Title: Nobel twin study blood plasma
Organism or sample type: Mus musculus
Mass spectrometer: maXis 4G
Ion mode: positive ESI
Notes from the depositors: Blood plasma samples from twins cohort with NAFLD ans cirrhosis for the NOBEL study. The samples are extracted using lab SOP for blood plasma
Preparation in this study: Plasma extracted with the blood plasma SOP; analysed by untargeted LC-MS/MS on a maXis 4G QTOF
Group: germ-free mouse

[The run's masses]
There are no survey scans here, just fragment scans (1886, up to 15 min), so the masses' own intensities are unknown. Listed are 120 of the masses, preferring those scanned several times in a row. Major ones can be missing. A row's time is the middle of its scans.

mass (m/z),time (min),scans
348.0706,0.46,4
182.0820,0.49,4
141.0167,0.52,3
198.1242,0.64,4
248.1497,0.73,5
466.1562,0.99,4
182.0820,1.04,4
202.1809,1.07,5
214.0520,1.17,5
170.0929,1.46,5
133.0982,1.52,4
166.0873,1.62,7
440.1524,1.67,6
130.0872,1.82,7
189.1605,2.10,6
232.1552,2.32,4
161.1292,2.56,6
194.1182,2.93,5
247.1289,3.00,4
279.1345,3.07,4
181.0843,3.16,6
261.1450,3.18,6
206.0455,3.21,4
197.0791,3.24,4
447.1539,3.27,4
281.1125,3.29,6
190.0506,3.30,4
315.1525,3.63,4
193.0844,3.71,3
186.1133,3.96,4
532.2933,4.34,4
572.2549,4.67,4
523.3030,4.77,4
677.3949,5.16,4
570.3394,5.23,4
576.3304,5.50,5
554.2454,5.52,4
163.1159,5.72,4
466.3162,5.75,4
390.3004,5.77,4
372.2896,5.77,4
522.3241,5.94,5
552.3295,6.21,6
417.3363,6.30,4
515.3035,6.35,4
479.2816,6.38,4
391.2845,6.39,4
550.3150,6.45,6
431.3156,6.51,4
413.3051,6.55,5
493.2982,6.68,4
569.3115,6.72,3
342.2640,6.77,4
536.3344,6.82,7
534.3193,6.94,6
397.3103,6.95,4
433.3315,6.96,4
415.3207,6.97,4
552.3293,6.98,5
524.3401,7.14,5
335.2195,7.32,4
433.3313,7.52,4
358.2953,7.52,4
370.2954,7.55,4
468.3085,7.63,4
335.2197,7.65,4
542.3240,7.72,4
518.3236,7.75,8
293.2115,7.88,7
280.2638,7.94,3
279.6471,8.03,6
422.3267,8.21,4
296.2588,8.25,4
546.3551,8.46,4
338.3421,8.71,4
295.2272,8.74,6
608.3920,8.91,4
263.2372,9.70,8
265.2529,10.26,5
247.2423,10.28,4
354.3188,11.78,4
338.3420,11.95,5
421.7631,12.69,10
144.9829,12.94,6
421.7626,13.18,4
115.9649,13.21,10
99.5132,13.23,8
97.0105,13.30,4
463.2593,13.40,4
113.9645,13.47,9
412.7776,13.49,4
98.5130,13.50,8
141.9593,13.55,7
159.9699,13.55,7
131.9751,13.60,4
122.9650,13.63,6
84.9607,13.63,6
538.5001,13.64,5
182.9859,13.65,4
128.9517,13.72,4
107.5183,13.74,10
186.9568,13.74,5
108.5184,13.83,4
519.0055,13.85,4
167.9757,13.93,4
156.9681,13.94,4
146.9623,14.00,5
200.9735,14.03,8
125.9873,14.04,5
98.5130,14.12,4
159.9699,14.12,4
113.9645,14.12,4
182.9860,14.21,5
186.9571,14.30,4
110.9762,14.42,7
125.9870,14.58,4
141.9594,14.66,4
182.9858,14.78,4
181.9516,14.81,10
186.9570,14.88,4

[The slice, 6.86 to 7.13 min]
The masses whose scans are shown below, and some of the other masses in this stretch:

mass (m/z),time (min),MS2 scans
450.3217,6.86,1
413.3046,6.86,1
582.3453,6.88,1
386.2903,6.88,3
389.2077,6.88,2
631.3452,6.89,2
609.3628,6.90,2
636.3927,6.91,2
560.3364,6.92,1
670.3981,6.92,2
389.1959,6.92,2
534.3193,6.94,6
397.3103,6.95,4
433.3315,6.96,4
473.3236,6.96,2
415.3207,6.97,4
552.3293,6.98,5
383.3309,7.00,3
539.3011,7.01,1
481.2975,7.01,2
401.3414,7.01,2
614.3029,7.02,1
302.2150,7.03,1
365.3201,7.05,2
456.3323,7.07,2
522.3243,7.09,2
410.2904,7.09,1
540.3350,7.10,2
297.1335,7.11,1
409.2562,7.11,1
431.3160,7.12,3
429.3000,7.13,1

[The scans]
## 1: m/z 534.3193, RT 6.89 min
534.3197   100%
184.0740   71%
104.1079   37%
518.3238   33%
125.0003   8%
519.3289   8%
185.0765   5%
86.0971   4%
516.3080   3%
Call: Tentatively the lipid PC 18:2 (C26H48NO8P, [M+H]+). (p = 0.63).
Peak formulas, by exact mass:
  86.0971: C5H12N+
  104.1079: C5H14NO+
  125.0003: C2H6O4P+
  184.0740: C5H15NO4P+
  534.3197: precursor

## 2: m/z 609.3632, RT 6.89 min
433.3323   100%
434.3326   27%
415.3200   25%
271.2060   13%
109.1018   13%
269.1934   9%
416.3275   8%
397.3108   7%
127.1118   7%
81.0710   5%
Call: Ion C33H53O10+, likely [M+H]+ of C33H52O10; structure open. (p = 0.75). Class: Steroids and steroid derivatives.
Peak formulas, by exact mass:
  81.0710: C6H9+
  109.1018: C8H13+
  127.1118: C8H15O+
  271.2060: C19H27O+
  397.3108: C27H41O2+
  433.3323: C27H45O4+ (C6H8O6 lost)

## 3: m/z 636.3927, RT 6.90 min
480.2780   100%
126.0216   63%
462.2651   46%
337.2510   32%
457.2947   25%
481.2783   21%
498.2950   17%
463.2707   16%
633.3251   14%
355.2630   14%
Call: No confident formula. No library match.

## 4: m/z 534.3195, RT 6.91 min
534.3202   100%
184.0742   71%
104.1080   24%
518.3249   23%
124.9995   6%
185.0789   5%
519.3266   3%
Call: Tentatively the lipid PC 18:2 (C26H48NO8P, [M+H]+). (p = 0.61).
Peak formulas, by exact mass:
  104.1080: C5H14NO+
  184.0742: C5H15NO4P+
  534.3202: precursor

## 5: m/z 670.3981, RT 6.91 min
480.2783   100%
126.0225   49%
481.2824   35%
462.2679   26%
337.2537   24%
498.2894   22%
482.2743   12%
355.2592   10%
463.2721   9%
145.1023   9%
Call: Low-mass fragments fit 145.1023 C11H13+. No confident formula. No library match.

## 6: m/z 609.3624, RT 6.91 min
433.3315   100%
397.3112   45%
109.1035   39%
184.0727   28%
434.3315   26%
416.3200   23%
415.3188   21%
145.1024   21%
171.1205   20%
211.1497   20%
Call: Best ion formula, uncertain: C33H53O10+. This scan alone may not settle the call.

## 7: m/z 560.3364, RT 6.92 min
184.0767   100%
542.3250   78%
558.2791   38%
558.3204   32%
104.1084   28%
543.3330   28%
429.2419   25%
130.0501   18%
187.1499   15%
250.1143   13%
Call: Tentatively the lipid PC 20:3 (C28H50NO8P, [M+H]+). This scan alone may not settle the call. (p = 0.53).
Peak formulas, by exact mass:
  104.1084: C5H14NO+
  130.0501: C5H8NO3+
  184.0767: C12H10NO+
  187.1499: C14H19+
  429.2419: C22H38O6P+ (C6H13NO2 lost)
  542.3250: C28H49NO7P+ (H2O lost)
  543.3330: C28H50NO7P+•

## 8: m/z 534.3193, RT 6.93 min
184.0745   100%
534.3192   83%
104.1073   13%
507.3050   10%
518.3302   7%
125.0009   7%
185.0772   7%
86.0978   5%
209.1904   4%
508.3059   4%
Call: Ion formula C26H49NO8P+; adduct and structure open. (p = 0.99). Class: Glycerophospholipids.
Peak formulas, by exact mass:
  86.0978: C5H12N+
  104.1073: C5H14NO+
  125.0009: C2H6O4P+
  184.0745: C5H15NO4P+
  209.1904: C14H25O+
  534.3192: precursor

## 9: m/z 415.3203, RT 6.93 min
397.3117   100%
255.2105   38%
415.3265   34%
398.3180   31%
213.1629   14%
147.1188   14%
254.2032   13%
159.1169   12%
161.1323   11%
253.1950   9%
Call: Ion formula C27H43O3+; adduct and structure open. This scan alone may not settle the call. (p = 0.97).
Peak formulas, by exact mass:
  159.1169: C12H15+
  254.2032: C19H26+•
  397.3117: C27H41O2+ (H2O lost)
  415.3265: precursor

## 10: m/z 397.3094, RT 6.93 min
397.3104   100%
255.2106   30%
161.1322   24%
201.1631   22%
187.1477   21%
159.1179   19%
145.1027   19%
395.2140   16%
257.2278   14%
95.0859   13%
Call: Best ion formula, uncertain: C27H41O2+.

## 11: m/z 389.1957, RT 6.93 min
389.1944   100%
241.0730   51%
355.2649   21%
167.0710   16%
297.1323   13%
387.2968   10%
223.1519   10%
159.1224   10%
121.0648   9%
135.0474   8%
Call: No confident formula. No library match.

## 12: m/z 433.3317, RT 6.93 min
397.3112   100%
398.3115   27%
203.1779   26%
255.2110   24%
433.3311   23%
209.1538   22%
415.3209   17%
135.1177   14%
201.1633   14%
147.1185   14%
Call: Ion formula C27H45O4+; adduct and structure open. (p = 1.00). Class: Steroids and steroid derivatives.
Peak formulas, by exact mass:
  135.1177: C10H15+
  147.1185: C11H15+
  209.1538: C13H21O2+
  255.2110: C19H27+ (C8H18O4 lost)
  397.3112: C27H41O2+ (2 H2O lost)
  415.3209: C27H43O3+ (H2O lost)
  433.3311: precursor

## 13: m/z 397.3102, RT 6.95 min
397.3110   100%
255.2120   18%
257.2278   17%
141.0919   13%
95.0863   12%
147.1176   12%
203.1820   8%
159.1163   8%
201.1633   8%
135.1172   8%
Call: Ion formula C27H41O2+; adduct and structure open.

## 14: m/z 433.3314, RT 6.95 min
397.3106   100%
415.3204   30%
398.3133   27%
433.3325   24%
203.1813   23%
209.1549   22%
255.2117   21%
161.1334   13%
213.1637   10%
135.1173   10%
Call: Ion formula C27H45O4+; adduct and structure open. (p = 1.00). Class: Steroids and steroid derivatives.
Peak formulas, by exact mass:
  135.1173: C10H15+
  161.1334: C12H17+
  203.1813: C15H23+
  209.1549: C13H21O2+
  255.2117: C19H27+ (C8H18O4 lost)
  397.3106: C27H41O2+ (2 H2O lost)
  433.3325: precursor

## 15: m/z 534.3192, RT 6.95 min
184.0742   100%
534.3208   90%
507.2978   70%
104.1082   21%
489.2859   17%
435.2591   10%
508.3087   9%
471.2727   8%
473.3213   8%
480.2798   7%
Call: Tentatively the lipid PC 18:2 (C26H48NO8P, [M+H]+). (p = 0.58).
Peak formulas, by exact mass:
  104.1082: C5H14NO+
  184.0742: C5H15NO4P+
  489.2859: C24H44NO7P+•
  508.3087: C24H47NO8P+ (C2H2 lost)
  534.3208: precursor

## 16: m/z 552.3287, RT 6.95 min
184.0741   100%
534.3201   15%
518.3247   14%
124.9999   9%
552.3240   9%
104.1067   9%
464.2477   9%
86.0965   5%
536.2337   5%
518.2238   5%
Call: Ion C26H51NO9P+, likely [M+H]+ of C26H50NO9P; structure open. (p = 0.93). Class: Glycerophospholipids.
Peak formulas, by exact mass:
  86.0965: C5H12N+
  104.1067: C5H14NO+
  124.9999: C2H6O4P+
  184.0741: C5H15NO4P+
  534.3201: C26H49NO8P+ (H2O lost)

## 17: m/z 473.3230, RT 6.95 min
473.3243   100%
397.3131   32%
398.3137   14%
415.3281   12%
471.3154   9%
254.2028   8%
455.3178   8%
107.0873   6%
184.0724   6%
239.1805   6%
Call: Best ion formula, uncertain: C27H46NaO5+. This scan alone may not settle the call.

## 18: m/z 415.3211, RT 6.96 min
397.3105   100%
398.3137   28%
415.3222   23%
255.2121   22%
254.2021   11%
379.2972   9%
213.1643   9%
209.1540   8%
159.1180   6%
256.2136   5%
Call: Ion formula C27H43O3+; adduct and structure open. This scan alone may not settle the call. (p = 0.97).
Peak formulas, by exact mass:
  159.1180: C12H15+
  209.1540: C13H21O2+
  213.1643: C16H21+
  255.2121: C19H27+ (C8H16O3 lost)
  397.3105: C27H41O2+ (H2O lost)
  415.3222: precursor

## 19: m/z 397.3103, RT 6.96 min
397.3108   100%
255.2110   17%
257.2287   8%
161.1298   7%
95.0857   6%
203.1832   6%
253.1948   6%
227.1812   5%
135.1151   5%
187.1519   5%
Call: Ion formula C27H41O2+; adduct and structure open.

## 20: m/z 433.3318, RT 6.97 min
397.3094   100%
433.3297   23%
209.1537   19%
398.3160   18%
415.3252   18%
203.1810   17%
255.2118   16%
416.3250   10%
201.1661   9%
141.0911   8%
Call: Ion formula C27H45O4+; adduct and structure open. This scan alone may not settle the call.

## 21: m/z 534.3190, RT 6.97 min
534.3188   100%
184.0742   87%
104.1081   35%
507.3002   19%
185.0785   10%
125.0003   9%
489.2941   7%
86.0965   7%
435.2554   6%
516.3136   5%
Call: Appears at about the same time as scan 16, and together they fit one molecule, C26H50NO9P, as [M+H]+ there and [M+H-H2O]+ here. The ion is then C26H49NO8P+.
Peak formulas, by exact mass:
  86.0965: C5H12N+
  104.1081: C5H14NO+
  125.0003: C2H6O4P+
  184.0742: C5H15NO4P+
  516.3136: C26H47NO7P+ (H2O lost)
  534.3188: precursor

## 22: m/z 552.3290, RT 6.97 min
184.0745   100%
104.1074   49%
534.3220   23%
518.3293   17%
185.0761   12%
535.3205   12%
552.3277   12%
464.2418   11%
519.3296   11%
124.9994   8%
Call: Ion C26H51NO9P+, likely [M+H]+ of C26H50NO9P; structure open. (p = 0.94). Class: Glycerophospholipids.
Peak formulas, by exact mass:
  104.1074: C5H14NO+
  184.0745: C5H15NO4P+
  464.2418: C21H39NO8P+ (C5H12O lost)
  534.3220: C26H49NO8P+ (H2O lost)
  552.3277: precursor

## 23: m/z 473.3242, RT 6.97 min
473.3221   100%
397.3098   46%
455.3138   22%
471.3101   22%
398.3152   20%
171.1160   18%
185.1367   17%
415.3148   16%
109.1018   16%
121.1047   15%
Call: Low-mass fragments fit 109.1018 C8H13+. No confident formula. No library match.

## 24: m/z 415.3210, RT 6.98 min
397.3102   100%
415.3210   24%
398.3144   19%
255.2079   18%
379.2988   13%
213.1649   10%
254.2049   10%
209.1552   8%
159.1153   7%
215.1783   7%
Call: Ion formula C27H43O3+; adduct and structure open. This scan alone may not settle the call. (p = 0.97).
Peak formulas, by exact mass:
  209.1552: C13H21O2+
  213.1649: C16H21+
  254.2049: C19H26+•
  397.3102: C27H41O2+ (H2O lost)
  415.3210: precursor

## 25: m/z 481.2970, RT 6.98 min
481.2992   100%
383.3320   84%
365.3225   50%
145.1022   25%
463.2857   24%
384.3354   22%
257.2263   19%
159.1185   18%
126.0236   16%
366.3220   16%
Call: Ion C27H45O5S+, likely [M+H-2H2O]+ of C27H48O7S; structure open. (p = 0.91). Class: Steroids and steroid derivatives.
Possible structures for C27H48O7S [M+H-2H2O]+ (probability):
  10% CC(CCCC(C)C1CCC2C3C(O)CC4CC(O)CCC4(C)C3CC(O)C12C)COS(=O)(=O)O (in silico)
  90% not listed
Peak formulas, by exact mass:
  145.1022: C11H13+
  159.1185: C12H15+
  383.3320: C27H43O+ (H2O4S lost)
  481.2992: precursor

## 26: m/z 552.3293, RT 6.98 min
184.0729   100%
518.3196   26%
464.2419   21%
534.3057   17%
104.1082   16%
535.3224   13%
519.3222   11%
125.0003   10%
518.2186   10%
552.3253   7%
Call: Ion formula C26H51NO9P+; adduct and structure open. This scan alone may not settle the call.

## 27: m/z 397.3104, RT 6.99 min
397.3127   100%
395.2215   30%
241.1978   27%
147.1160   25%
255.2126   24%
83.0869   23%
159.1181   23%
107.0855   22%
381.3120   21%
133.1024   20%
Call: Best ion formula, uncertain: C27H41O2+.

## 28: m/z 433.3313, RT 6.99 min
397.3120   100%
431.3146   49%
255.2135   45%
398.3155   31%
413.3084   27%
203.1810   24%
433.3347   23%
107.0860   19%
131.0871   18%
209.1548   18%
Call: Ion formula C27H45O4+; adduct and structure open.

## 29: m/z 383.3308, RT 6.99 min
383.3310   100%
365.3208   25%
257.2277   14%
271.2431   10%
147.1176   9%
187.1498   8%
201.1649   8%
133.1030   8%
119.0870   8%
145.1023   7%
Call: Ion formula C27H43O+; adduct and structure open. May be an in-source fragment. (p = 0.99).
Peak formulas, by exact mass:
  119.0870: C9H11+
  145.1023: C11H13+
  147.1176: C11H15+
  187.1498: C14H19+ (C13H24O lost)
  201.1649: C15H21+ (C12H22O lost)
  257.2277: C19H29+ (C8H14O lost)
  271.2431: C20H31+ (C7H12O lost)
  365.3208: C27H41+ (H2O lost)
  383.3310: precursor

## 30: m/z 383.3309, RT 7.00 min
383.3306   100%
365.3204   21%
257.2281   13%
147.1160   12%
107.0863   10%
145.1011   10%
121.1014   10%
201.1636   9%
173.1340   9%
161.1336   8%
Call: Ion formula C27H43O+; adduct and structure open. May be an in-source fragment. (p = 1.00).
Peak formulas, by exact mass:
  107.0863: C8H11+
  121.1014: C9H13+
  145.1011: C11H13+
  161.1336: C12H17+
  173.1340: C13H17+
  257.2281: C19H29+ (C8H14O lost)
  365.3204: C27H41+ (H2O lost)
  383.3306: precursor

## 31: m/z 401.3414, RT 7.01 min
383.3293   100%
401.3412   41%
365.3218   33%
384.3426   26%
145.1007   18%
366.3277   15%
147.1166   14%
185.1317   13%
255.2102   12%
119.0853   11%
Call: Ion formula C27H45O2+; adduct and structure open.

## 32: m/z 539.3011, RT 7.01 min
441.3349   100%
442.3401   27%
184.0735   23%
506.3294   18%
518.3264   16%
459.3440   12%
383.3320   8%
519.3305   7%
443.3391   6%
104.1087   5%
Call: Ion C27H48NaO7S+, likely [M+Na]+ of C27H48O7S; structure open. (p = 0.90).
Peak formulas, by exact mass:
  383.3320: C25H44NaO+ (C2H4O6S lost)
  441.3349: C27H46NaO3+ (H2O4S lost)

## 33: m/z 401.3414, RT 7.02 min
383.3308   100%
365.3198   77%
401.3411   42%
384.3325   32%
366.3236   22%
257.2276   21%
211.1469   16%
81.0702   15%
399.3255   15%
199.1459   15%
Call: Ion formula C27H45O2+; adduct and structure open.

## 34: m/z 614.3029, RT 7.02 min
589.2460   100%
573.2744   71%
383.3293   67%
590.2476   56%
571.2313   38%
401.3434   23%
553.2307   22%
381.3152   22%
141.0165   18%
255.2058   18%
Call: No confident formula. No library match.

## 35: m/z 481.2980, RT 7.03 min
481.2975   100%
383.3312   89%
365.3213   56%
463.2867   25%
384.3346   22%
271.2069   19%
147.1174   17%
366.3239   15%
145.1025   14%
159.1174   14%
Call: Level 3: related to the [M+H-2H2O]+ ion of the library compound, CC(CCC(CCO)OS(=O)(=O)O)C1CCC2C3C(O)CC4CC(O)CCC4(C)C3CC(O)C12C, with +CH2 -O (-1.9793 Da). Ion formula C27H45O5S+. Treat the relationship as a lead only.
Peak formulas, by exact mass:
  145.1025: C11H13+
  147.1174: C11H15+
  159.1174: C12H15+
  271.2069: C19H27O+
  383.3312: C27H43O+ (H2O4S lost)
  481.2975: precursor

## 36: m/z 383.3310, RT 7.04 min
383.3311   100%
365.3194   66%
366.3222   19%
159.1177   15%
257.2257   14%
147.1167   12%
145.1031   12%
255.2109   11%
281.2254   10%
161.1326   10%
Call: Ion formula C27H43O+; adduct and structure open. May be an in-source fragment.

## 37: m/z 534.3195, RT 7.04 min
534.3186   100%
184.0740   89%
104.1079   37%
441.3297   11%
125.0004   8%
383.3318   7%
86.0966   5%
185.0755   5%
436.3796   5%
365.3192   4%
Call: Elutes with scan 16, and together they fit one molecule, C26H50NO9P, as [M+H]+ there and [M+H-H2O]+ here. The ion is then C26H49NO8P+.
Peak formulas, by exact mass:
  86.0966: C5H12N+
  104.1079: C5H14NO+
  125.0004: C2H6O4P+
  184.0740: C5H15NO4P+
  365.3192: C20H46O3P+ (C6H3NO5 lost)
  534.3186: precursor

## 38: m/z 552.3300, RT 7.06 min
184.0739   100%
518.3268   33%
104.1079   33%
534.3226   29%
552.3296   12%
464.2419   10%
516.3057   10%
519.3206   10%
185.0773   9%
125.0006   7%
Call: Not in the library, but it fragments like LPC 18:2 offset by +31.9898 = +O2. Formula C26H50NO9P, [M+H]+. The link is tentative.
Peak formulas, by exact mass:
  104.1079: C5H14NO+
  125.0006: C2H6O4P+
  184.0739: C5H15NO4P+
  534.3226: C26H49NO8P+ (H2O lost)
  552.3296: precursor

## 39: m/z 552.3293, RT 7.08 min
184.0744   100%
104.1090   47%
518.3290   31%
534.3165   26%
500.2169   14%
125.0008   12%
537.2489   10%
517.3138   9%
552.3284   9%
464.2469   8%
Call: Ion formula C26H51NO9P+; adduct and structure open.

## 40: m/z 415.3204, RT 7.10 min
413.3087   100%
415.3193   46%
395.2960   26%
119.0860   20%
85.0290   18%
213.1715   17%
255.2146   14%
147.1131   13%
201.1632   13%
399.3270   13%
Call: Ion formula C27H43O3+; adduct and structure open.

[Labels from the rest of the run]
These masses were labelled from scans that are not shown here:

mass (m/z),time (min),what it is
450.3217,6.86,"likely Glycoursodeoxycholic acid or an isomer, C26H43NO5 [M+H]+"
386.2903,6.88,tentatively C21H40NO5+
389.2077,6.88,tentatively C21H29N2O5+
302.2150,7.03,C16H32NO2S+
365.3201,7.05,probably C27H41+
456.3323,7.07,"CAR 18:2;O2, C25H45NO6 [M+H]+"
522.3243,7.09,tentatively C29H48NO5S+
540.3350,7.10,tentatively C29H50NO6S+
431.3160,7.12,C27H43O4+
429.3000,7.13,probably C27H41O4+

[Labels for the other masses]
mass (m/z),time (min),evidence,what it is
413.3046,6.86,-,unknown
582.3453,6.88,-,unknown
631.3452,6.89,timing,probably [M+Na]+ of the molecule that gives 609.3628 (C33H52O10)
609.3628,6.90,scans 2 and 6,probably C33H52O10 [M+H]+
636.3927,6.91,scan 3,unknown
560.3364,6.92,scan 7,"tentatively PC 20:3, C28H50NO8P [M+H]+"
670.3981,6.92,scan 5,unknown
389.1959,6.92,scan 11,unknown
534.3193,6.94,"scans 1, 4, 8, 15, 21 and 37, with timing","tentatively PC 18:2, C26H48NO8P [M+H]+, though it may just be [M+H-H2O]+ of the molecule that gives 552.3293 (C26H50NO9P)"
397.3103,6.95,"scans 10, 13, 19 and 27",tentatively C27H41O2+
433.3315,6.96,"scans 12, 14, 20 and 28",C27H45O4+
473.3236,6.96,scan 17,tentatively C27H46NaO5+
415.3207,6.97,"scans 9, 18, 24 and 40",probably C27H43O3+
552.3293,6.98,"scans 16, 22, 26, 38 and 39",probably C26H50NO9P [M+H]+
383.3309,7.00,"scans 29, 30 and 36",C27H43O+
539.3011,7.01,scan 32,probably C27H48O7S [M+Na]+
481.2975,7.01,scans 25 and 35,probably C27H48O7S [M+H-2H2O]+
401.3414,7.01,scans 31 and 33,probably C27H45O2+
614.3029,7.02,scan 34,unknown
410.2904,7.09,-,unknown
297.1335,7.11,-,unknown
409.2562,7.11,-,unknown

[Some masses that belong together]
- At 6.90 min, 2 masses probably come from one molecule, C33H52O10: 609.3628 [M+H]+ and 631.3452 [M+Na]+.